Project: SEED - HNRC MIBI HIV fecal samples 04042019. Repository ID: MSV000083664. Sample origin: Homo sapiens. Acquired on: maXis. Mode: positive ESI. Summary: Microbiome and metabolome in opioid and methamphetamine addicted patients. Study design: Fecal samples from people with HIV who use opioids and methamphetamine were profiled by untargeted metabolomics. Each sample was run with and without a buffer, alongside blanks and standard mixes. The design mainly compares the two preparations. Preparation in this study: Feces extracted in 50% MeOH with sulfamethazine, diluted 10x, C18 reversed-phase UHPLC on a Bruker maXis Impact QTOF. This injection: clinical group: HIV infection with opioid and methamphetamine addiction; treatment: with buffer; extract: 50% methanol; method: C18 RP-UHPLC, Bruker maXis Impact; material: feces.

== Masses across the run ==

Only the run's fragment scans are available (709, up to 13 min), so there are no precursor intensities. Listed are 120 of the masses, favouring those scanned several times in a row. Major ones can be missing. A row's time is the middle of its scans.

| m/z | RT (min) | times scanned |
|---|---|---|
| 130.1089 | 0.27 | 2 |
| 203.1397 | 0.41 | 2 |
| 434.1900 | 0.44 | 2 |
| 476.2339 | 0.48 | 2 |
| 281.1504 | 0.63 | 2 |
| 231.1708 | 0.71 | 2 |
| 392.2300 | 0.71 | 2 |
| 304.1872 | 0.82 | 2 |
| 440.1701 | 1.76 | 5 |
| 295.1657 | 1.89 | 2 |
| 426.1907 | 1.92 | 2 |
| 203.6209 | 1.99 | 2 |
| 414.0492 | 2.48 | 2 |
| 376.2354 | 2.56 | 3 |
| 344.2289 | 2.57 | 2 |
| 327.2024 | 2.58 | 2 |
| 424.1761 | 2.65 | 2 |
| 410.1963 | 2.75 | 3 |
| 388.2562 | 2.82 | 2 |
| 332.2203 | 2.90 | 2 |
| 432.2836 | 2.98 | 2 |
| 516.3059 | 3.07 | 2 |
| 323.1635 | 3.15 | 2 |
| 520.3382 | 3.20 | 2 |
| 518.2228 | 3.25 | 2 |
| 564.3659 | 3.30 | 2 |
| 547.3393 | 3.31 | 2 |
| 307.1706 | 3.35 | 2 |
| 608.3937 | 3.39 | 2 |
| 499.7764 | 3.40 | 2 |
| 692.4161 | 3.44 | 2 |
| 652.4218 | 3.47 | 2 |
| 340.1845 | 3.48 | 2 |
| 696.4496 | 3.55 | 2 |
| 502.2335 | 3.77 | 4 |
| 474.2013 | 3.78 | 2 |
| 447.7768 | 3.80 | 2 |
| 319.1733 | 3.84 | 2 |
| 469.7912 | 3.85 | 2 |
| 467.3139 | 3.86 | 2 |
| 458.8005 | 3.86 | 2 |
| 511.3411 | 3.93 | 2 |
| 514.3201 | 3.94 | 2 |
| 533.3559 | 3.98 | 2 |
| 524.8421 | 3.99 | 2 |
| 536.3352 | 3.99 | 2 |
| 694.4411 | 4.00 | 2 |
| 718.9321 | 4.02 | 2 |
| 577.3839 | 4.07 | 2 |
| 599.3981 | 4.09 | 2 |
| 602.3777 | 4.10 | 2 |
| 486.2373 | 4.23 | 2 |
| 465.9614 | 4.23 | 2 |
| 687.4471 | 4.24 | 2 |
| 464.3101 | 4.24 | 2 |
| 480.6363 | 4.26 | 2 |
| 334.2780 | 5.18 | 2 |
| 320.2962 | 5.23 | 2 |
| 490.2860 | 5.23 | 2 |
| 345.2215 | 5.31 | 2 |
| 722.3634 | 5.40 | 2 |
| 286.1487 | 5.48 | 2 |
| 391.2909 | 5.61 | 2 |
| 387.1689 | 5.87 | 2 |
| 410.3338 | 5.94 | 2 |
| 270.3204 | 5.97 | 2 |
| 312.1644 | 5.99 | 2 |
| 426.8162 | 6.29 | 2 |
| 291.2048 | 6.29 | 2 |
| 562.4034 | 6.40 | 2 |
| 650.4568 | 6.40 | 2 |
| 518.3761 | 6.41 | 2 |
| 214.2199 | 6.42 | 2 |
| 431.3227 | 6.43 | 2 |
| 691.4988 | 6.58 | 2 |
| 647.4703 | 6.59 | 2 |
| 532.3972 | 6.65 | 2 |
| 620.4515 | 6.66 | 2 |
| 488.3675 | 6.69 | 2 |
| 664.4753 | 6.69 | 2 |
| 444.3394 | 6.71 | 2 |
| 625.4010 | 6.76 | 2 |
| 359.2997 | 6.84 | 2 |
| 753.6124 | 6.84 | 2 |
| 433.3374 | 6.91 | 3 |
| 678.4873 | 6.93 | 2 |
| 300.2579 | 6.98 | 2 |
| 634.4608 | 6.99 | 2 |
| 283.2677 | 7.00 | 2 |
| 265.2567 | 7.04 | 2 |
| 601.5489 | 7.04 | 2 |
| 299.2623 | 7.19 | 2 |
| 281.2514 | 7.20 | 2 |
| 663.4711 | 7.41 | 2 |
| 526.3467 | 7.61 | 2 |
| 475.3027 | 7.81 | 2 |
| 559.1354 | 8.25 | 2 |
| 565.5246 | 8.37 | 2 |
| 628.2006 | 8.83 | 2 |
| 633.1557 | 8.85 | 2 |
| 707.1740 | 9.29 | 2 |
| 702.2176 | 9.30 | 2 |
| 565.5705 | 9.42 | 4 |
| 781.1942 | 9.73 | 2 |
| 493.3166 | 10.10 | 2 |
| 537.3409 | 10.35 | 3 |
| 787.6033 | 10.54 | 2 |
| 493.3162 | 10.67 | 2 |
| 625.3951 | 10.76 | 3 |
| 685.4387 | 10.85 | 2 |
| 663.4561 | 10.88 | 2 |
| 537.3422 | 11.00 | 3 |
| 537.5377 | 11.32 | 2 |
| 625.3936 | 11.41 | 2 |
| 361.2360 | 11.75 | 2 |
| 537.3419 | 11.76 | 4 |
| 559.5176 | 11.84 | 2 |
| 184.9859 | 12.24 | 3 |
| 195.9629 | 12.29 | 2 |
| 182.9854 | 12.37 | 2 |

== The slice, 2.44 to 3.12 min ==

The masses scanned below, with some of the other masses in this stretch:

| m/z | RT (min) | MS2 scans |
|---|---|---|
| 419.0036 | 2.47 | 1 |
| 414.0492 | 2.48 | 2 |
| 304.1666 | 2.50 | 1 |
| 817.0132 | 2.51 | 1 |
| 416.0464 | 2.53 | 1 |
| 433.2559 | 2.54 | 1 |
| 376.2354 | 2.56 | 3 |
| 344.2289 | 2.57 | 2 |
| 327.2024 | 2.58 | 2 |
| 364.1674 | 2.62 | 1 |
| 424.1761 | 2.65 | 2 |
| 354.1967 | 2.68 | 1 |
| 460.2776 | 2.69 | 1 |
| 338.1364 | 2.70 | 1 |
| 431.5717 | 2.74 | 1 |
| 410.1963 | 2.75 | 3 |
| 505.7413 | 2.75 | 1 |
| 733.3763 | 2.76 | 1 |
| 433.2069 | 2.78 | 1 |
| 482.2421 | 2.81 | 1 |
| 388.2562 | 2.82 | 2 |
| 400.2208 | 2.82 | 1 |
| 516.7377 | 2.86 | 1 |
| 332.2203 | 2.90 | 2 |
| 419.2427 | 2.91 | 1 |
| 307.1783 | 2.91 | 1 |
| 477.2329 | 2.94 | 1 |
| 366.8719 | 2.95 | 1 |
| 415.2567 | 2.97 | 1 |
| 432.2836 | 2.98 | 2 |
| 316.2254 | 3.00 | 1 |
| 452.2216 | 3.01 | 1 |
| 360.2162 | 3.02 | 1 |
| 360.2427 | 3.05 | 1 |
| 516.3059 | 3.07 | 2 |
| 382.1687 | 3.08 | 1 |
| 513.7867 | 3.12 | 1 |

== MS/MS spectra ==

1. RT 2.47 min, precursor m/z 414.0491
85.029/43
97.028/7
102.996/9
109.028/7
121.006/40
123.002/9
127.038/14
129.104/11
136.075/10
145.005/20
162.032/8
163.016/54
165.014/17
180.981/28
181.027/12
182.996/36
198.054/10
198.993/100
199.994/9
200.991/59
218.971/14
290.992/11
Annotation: Likely Sucralose, OCC1OC(OC2(CCl)OC(CCl)C(O)C2O)C(O)C(O)C1Cl or a close isomer (C12H19Cl3O8, [M+NH4]+). Confidence 0.87. Likely class: Organooxygen compounds.
Fragment ions:
m/z 85.029 C4H5O2+
m/z 97.028 C5H5O2+
m/z 109.028 C6H5O2+
m/z 121.006 C4H6ClO2+
m/z 127.038 C6H7O3+
m/z 145.005 C6H6ClO2+
m/z 163.016 C6H8ClO3+
m/z 180.981 C6H7Cl2O2+
m/z 182.996 C6H9Cl2O2+
m/z 290.992 C9H14Cl3O4+
Ranked candidates for C12H19Cl3O8 [M+NH4]+:
Sucralose, OCC1OC(OC2(CCl)OC(CCl)C(O)C2O)C(O)C(O)C1Cl 0.19
OCC1OC(CCl)(OC2OC(CCl)C(Cl)C(O)C2O)C(O)C1O 0.15
OCC1(OC2OC(CCl)C(Cl)C(O)C2O)OC(CCl)C(O)C1O 0.15
OC1C(CCl)OC(OC2(CCl)OC(CCl)C(O)C2O)C(O)C1O 0.10
CC1(OC2OC(CO)C(Cl)C(O)C2O)OC(C(Cl)Cl)C(O)C1O 0.08
none of these 0.33

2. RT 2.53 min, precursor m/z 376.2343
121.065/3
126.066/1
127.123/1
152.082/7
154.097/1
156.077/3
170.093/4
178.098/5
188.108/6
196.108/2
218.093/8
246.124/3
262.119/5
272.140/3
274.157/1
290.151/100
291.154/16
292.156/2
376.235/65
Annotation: Unassigned.

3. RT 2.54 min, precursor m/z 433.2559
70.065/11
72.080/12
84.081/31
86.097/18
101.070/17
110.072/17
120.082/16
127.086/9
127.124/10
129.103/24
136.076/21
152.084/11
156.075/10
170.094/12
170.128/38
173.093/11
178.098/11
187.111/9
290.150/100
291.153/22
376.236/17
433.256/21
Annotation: Small ions: 129.103 C6H13N2O+, 127.124 C7H15N2+, 120.082 C8H10N+, 101.070 C4H9N2O+, 86.097 C5H12N+, 84.081 C5H10N+, 72.080 C4H10N+, 70.065 C4H8N+.

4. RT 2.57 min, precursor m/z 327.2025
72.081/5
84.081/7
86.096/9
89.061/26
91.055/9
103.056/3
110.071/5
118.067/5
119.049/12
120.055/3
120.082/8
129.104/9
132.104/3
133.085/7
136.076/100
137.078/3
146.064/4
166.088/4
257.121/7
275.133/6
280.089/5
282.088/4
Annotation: Composition C14H31O8+; not identified further. A better scan would help confirm this. Some main peaks are unassigned, so the spectrum may be mixed.

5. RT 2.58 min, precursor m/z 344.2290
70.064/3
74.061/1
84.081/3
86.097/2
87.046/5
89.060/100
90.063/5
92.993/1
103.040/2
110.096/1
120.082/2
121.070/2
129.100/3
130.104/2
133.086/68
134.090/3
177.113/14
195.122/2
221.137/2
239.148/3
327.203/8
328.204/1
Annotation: [M+NH4]+ of C14H30O8: heptaethylene glycol, OCCOCCOCCOCCOCCOCCOCCO. Confidence 0.95. Likely class: Organooxygen compounds.
Fragment ions:
m/z 89.060 C4H9O2+ (piece *CCOCCO)
m/z 177.113 C8H17O4+ (piece *CCOCCOCCOCCO)
m/z 327.203 C14H31O8+ loss of NH3
Ranked candidates for C14H30O8 [M+NH4]+:
heptaethylene glycol, OCCOCCOCCOCCOCCOCCOCCO 0.95
none of these 0.05

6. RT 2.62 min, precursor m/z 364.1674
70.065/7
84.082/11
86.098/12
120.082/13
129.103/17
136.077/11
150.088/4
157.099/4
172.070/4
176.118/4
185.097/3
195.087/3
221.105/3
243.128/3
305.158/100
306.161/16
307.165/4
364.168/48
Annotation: Small ions: 136.077 C8H10NO+, 129.103 C6H13N2O+, 86.098 C5H12N+, 84.082 C5H10N+, 70.065 C4H8N+.

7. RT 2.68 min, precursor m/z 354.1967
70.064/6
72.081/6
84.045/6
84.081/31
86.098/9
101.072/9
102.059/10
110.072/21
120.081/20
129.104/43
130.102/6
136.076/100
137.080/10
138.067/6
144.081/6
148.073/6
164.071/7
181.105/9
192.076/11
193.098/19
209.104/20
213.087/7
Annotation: Small ions: 144.081 C10H10N+, 136.076 C8H10NO+, 120.081 C8H10N+, 101.072 C4H9N2O+, 86.098 C5H12N+, 84.081 C5H10N+, 84.045 C4H6NO+, 72.081 C4H10N+.

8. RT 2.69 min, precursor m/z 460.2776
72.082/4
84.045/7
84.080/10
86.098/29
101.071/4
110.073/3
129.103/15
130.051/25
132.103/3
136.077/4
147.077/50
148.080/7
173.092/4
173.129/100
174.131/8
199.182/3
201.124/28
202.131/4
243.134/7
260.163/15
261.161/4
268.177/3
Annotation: Likely formula C20H37N5O7 ([M+H]+, ion C20H38N5O7+). Confidence 0.95.
Fragment ions:
m/z 84.045 C4H6NO+
m/z 84.080 C5H10N+
m/z 86.098 C5H12N+
m/z 101.071 C4H9N2O+
m/z 129.103 C6H13N2O+
m/z 147.077 C5H11N2O3+
m/z 173.129 C8H17N2O2+
m/z 201.124 C9H17N2O3+
m/z 243.134 C11H19N2O4+

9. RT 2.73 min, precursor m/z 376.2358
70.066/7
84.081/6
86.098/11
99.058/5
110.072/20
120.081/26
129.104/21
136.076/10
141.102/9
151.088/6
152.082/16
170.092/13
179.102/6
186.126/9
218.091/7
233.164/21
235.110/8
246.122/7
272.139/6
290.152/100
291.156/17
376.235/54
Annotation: Small ions: 120.081 C8H10N+, 84.081 C5H10N+, 70.066 C4H8N+.

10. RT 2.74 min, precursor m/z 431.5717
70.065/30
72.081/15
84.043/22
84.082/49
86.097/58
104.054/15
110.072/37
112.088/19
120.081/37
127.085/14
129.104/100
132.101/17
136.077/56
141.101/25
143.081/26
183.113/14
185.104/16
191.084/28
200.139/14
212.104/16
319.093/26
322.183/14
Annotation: Small ions: 120.081 C8H10N+, 86.097 C5H12N+, 72.081 C4H10N+, 70.065 C4H8N+.

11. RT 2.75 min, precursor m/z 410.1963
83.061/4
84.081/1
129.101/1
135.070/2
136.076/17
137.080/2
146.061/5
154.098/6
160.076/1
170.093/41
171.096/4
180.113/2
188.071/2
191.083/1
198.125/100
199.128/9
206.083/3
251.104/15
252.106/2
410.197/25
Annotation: Likely formula C19H27N3O7 ([M+H]+, ion C19H28N3O7+). A better scan would help confirm this. Confidence 0.78.
Fragment ions:
m/z 83.061 C4H7N2+
m/z 136.076 C8H10NO+
m/z 146.061 C9H8NO+
m/z 251.104 C12H15N2O4+
Ranked candidates for C19H27N3O7 [M+H]+:
Asp-Tyr-Ile, CCC(C)C(NC(=O)C(Cc1ccc(O)cc1)NC(=O)C(N)CC(=O)O)C(=O)O 0.07
Asp-Tyr-Leu, CC(C)CC(NC(=O)C(Cc1ccc(O)cc1)NC(=O)C(N)CC(=O)O)C(=O)O 0.07
none of these 0.86

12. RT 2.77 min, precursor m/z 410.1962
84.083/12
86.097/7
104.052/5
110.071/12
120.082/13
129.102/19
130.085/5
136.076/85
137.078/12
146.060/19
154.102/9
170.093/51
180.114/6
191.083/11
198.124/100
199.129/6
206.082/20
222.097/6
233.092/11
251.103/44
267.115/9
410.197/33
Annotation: Likely formula C19H27N3O7 ([M+H]+, ion C19H28N3O7+). Confidence 0.84. Likely class: Polypeptides. A better scan would help confirm this.
Fragment ions:
m/z 86.097 C5H12N+
m/z 110.071 C5H8N3+
m/z 120.082 C8H10N+
m/z 129.102 C6H13N2O+
m/z 130.085 C6H12NO2+
m/z 136.076 C8H10NO+
m/z 146.060 C9H8NO+
m/z 170.093 C7H12N3O2+
m/z 180.114 C9H14N3O+
m/z 198.124 C9H16N3O2+
m/z 206.082 C11H12NO3+
m/z 222.097 C8H16NO6+
m/z 233.092 C12H13N2O3+
m/z 251.103 C12H15N2O4+
Ranked candidates for C19H27N3O7 [M+H]+:
Asp-Tyr-Ile, CCC(C)C(NC(=O)C(Cc1ccc(O)cc1)NC(=O)C(N)CC(=O)O)C(=O)O 0.08
Asp-Tyr-Leu, CC(C)CC(NC(=O)C(Cc1ccc(O)cc1)NC(=O)C(N)CC(=O)O)C(=O)O 0.08
none of these 0.84

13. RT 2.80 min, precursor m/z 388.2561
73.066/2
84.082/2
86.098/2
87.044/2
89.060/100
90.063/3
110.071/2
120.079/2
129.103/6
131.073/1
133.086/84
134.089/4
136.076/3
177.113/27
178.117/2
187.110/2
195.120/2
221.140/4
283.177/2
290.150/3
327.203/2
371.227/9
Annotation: [M+NH4]+ of C16H34O9: Octaethylene glycol, OCCOCCOCCOCCOCCOCCOCCOCCO. Confidence 0.92. Likely class: Organooxygen compounds.
Fragment ions:
m/z 89.060 C4H9O2+ (piece *CCOCCO)
m/z 177.113 C8H17O4+ (piece *CCOCCOCCOCCO)
m/z 371.227 C16H35O9+ loss of NH3
Ranked candidates for C16H34O9 [M+NH4]+:
Octaethylene glycol, OCCOCCOCCOCCOCCOCCOCCOCCO 0.92
none of these 0.08

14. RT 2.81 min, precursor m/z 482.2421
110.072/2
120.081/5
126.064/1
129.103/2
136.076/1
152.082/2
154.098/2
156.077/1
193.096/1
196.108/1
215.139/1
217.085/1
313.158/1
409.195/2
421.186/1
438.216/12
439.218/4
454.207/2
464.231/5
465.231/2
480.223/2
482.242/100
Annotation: Neutral losses: H2O to 464.231. Small ions: 136.076 C8H10NO+, 129.103 C6H13N2O+, 120.081 C8H10N+.

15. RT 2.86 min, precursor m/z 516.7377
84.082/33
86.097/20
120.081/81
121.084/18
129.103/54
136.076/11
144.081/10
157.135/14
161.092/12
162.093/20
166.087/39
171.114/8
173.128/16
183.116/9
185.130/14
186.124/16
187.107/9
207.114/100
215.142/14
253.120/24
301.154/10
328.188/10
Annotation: Small ions: 157.135 C8H17N2O+, 144.081 C10H10N+, 120.081 C8H10N+, 86.097 C5H12N+, 84.082 C5H10N+.

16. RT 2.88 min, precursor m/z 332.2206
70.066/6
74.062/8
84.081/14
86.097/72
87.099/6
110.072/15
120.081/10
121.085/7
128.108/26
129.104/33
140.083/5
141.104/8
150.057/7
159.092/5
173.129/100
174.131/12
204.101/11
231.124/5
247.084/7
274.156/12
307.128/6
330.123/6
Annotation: Likely formula C15H29N3O5 ([M+H]+, ion C15H30N3O5+). Confidence 0.92. Likely class: Carboxylic acids and derivatives.
Fragment ions:
m/z 70.066 C4H8N+
m/z 84.081 C5H10N+
m/z 86.097 C5H12N+
m/z 110.072 C5H8N3+
m/z 120.081 C8H10N+
m/z 128.108 C7H14NO+
m/z 159.092 C10H11N2+
m/z 173.129 C8H17N2O2+
m/z 204.101 C12H14NO2+
m/z 231.124 C11H19O5+
Ranked candidates for C15H29N3O5 [M+H]+:
Ser-Leu-Leu, CC(C)CC(NC(=O)C(CC(C)C)NC(=O)C(N)CO)C(=O)O 0.08
Ser-Leu-Ile, CCC(C)C(NC(=O)C(CC(C)C)NC(=O)C(N)CO)C(=O)O 0.05
Ser-Ile-Ile, CCC(C)C(NC(=O)C(NC(=O)C(N)CO)C(C)CC)C(=O)O 0.05
Ser-Ile-Leu, CCC(C)C(NC(=O)C(N)CO)C(=O)NC(CC(C)C)C(=O)O 0.04
none of these 0.78

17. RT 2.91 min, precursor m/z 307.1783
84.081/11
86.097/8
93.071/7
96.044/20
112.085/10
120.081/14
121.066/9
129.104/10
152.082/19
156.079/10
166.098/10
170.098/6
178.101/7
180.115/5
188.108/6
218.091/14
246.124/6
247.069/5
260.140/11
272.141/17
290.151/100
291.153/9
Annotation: Neutral losses: NH3 to 290.151, H2O + NH3 to 272.141. Small ions: 121.066 C8H9O+, 120.081 C8H10N+, 86.097 C5H12N+, 84.081 C5H10N+. Formula candidates: C15H23N4O3+, score 0.43.

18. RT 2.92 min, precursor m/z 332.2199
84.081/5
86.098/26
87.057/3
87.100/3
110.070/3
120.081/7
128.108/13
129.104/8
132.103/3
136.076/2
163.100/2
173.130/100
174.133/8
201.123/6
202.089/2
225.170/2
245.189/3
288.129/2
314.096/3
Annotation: Likely formula C15H29N3O5 ([M+H]+, ion C15H30N3O5+). Confidence 0.96. Likely class: Carboxylic acids and derivatives.
Fragment ions:
m/z 84.081 C5H10N+
m/z 86.098 C5H12N+
m/z 120.081 C8H10N+
m/z 128.108 C7H14NO+
m/z 173.130 C8H17N2O2+
m/z 201.123 C9H17N2O3+
Ranked candidates for C15H29N3O5 [M+H]+:
Ser-Ile-Ile, CCC(C)C(NC(=O)C(NC(=O)C(N)CO)C(C)CC)C(=O)O 0.16
Ser-Ile-Leu, CCC(C)C(NC(=O)C(N)CO)C(=O)NC(CC(C)C)C(=O)O 0.10
Ser-Leu-Leu, CC(C)CC(NC(=O)C(CC(C)C)NC(=O)C(N)CO)C(=O)O 0.04
Ser-Leu-Ile, CCC(C)C(NC(=O)C(CC(C)C)NC(=O)C(N)CO)C(=O)O 0.04
none of these 0.66

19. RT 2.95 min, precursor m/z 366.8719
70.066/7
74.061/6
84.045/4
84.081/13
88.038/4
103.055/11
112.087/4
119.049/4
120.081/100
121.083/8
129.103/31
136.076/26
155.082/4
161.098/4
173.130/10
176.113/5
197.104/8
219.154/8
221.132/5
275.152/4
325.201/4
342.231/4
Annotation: Small ions: 120.081 C8H10N+, 103.055 C8H7+, 84.081 C5H10N+, 74.061 C3H8NO+, 70.066 C4H8N+.

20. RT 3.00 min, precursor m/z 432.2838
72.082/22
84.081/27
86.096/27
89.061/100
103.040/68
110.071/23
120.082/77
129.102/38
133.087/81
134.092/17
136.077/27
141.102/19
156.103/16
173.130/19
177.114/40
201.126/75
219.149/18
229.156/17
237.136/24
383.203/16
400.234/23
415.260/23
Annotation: Tentative composition C18H42NO10+. A better scan would help confirm this. Confidence 0.84.
Fragment ions:
m/z 89.061 C4H9O2+
m/z 103.040 C4H7O3+
m/z 156.103 C8H14NO2+
m/z 201.126 C14H17O+

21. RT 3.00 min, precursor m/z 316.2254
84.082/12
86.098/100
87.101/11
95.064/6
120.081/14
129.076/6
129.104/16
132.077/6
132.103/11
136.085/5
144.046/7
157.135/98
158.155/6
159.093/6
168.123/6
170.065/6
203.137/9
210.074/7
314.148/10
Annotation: Tentative composition C15H30N3O4+. A better scan would help confirm this.

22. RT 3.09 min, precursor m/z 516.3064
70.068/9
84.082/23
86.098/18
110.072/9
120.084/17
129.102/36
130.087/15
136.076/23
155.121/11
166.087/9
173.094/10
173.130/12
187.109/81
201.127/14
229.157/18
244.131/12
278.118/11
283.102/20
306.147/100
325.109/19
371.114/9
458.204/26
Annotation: Small ions: 130.087 C6H12NO2+.

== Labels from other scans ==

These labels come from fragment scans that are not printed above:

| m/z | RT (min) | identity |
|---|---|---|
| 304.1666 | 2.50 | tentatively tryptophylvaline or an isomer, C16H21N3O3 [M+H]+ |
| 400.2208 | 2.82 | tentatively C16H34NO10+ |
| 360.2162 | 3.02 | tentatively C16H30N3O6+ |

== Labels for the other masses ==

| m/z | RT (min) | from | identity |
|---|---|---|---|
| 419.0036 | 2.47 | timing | probably [M+Na]+ of the molecule that gives 414.0492 (likely Sucralose or an isomer) |
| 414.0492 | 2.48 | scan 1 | likely Sucralose or an isomer, C12H19Cl3O8 [M+NH4]+ |
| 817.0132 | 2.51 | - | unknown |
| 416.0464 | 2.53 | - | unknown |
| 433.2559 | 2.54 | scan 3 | unknown |
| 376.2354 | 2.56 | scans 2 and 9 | unknown |
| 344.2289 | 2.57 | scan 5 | heptaethylene glycol, C14H30O8 [M+NH4]+, usually a lab contaminant |
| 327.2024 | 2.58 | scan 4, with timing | probably [M+H]+ of the molecule that gives 344.2289 (heptaethylene glycol), usually a lab contaminant |
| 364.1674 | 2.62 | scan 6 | unknown |
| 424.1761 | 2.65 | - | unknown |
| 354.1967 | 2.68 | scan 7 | unknown |
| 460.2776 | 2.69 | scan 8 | probably C20H37N5O7 [M+H]+ |
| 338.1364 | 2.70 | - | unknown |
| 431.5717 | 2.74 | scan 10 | unknown |
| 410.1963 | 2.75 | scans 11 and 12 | probably C19H27N3O7 [M+H]+ |
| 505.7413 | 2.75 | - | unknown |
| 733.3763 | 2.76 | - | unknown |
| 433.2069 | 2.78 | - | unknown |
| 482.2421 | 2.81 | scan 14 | unknown |
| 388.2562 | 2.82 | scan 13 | Octaethylene glycol, C16H34O9 [M+NH4]+, usually a lab contaminant |
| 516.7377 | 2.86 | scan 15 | unknown |
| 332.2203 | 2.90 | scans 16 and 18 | probably C15H29N3O5 [M+H]+ |
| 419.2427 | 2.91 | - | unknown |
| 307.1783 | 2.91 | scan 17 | unknown |
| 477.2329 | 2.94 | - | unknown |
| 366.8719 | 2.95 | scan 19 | unknown |
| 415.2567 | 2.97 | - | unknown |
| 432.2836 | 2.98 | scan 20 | tentatively C18H42NO10+ |
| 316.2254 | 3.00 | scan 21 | tentatively C15H30N3O4+ |
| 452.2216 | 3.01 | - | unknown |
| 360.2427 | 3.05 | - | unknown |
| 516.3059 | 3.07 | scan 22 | unknown |
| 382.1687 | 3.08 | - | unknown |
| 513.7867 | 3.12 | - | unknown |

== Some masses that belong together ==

- At 2.48 min, 2 masses probably come from one molecule, likely Sucralose or an isomer (C12H19Cl3O8): 414.0492 [M+NH4]+ and 419.0036 [M+Na]+.
- At 2.57 min, 2 masses probably come from one molecule, heptaethylene glycol (C14H30O8), usually a lab contaminant: 344.2289 [M+NH4]+ and 327.2024 [M+H]+.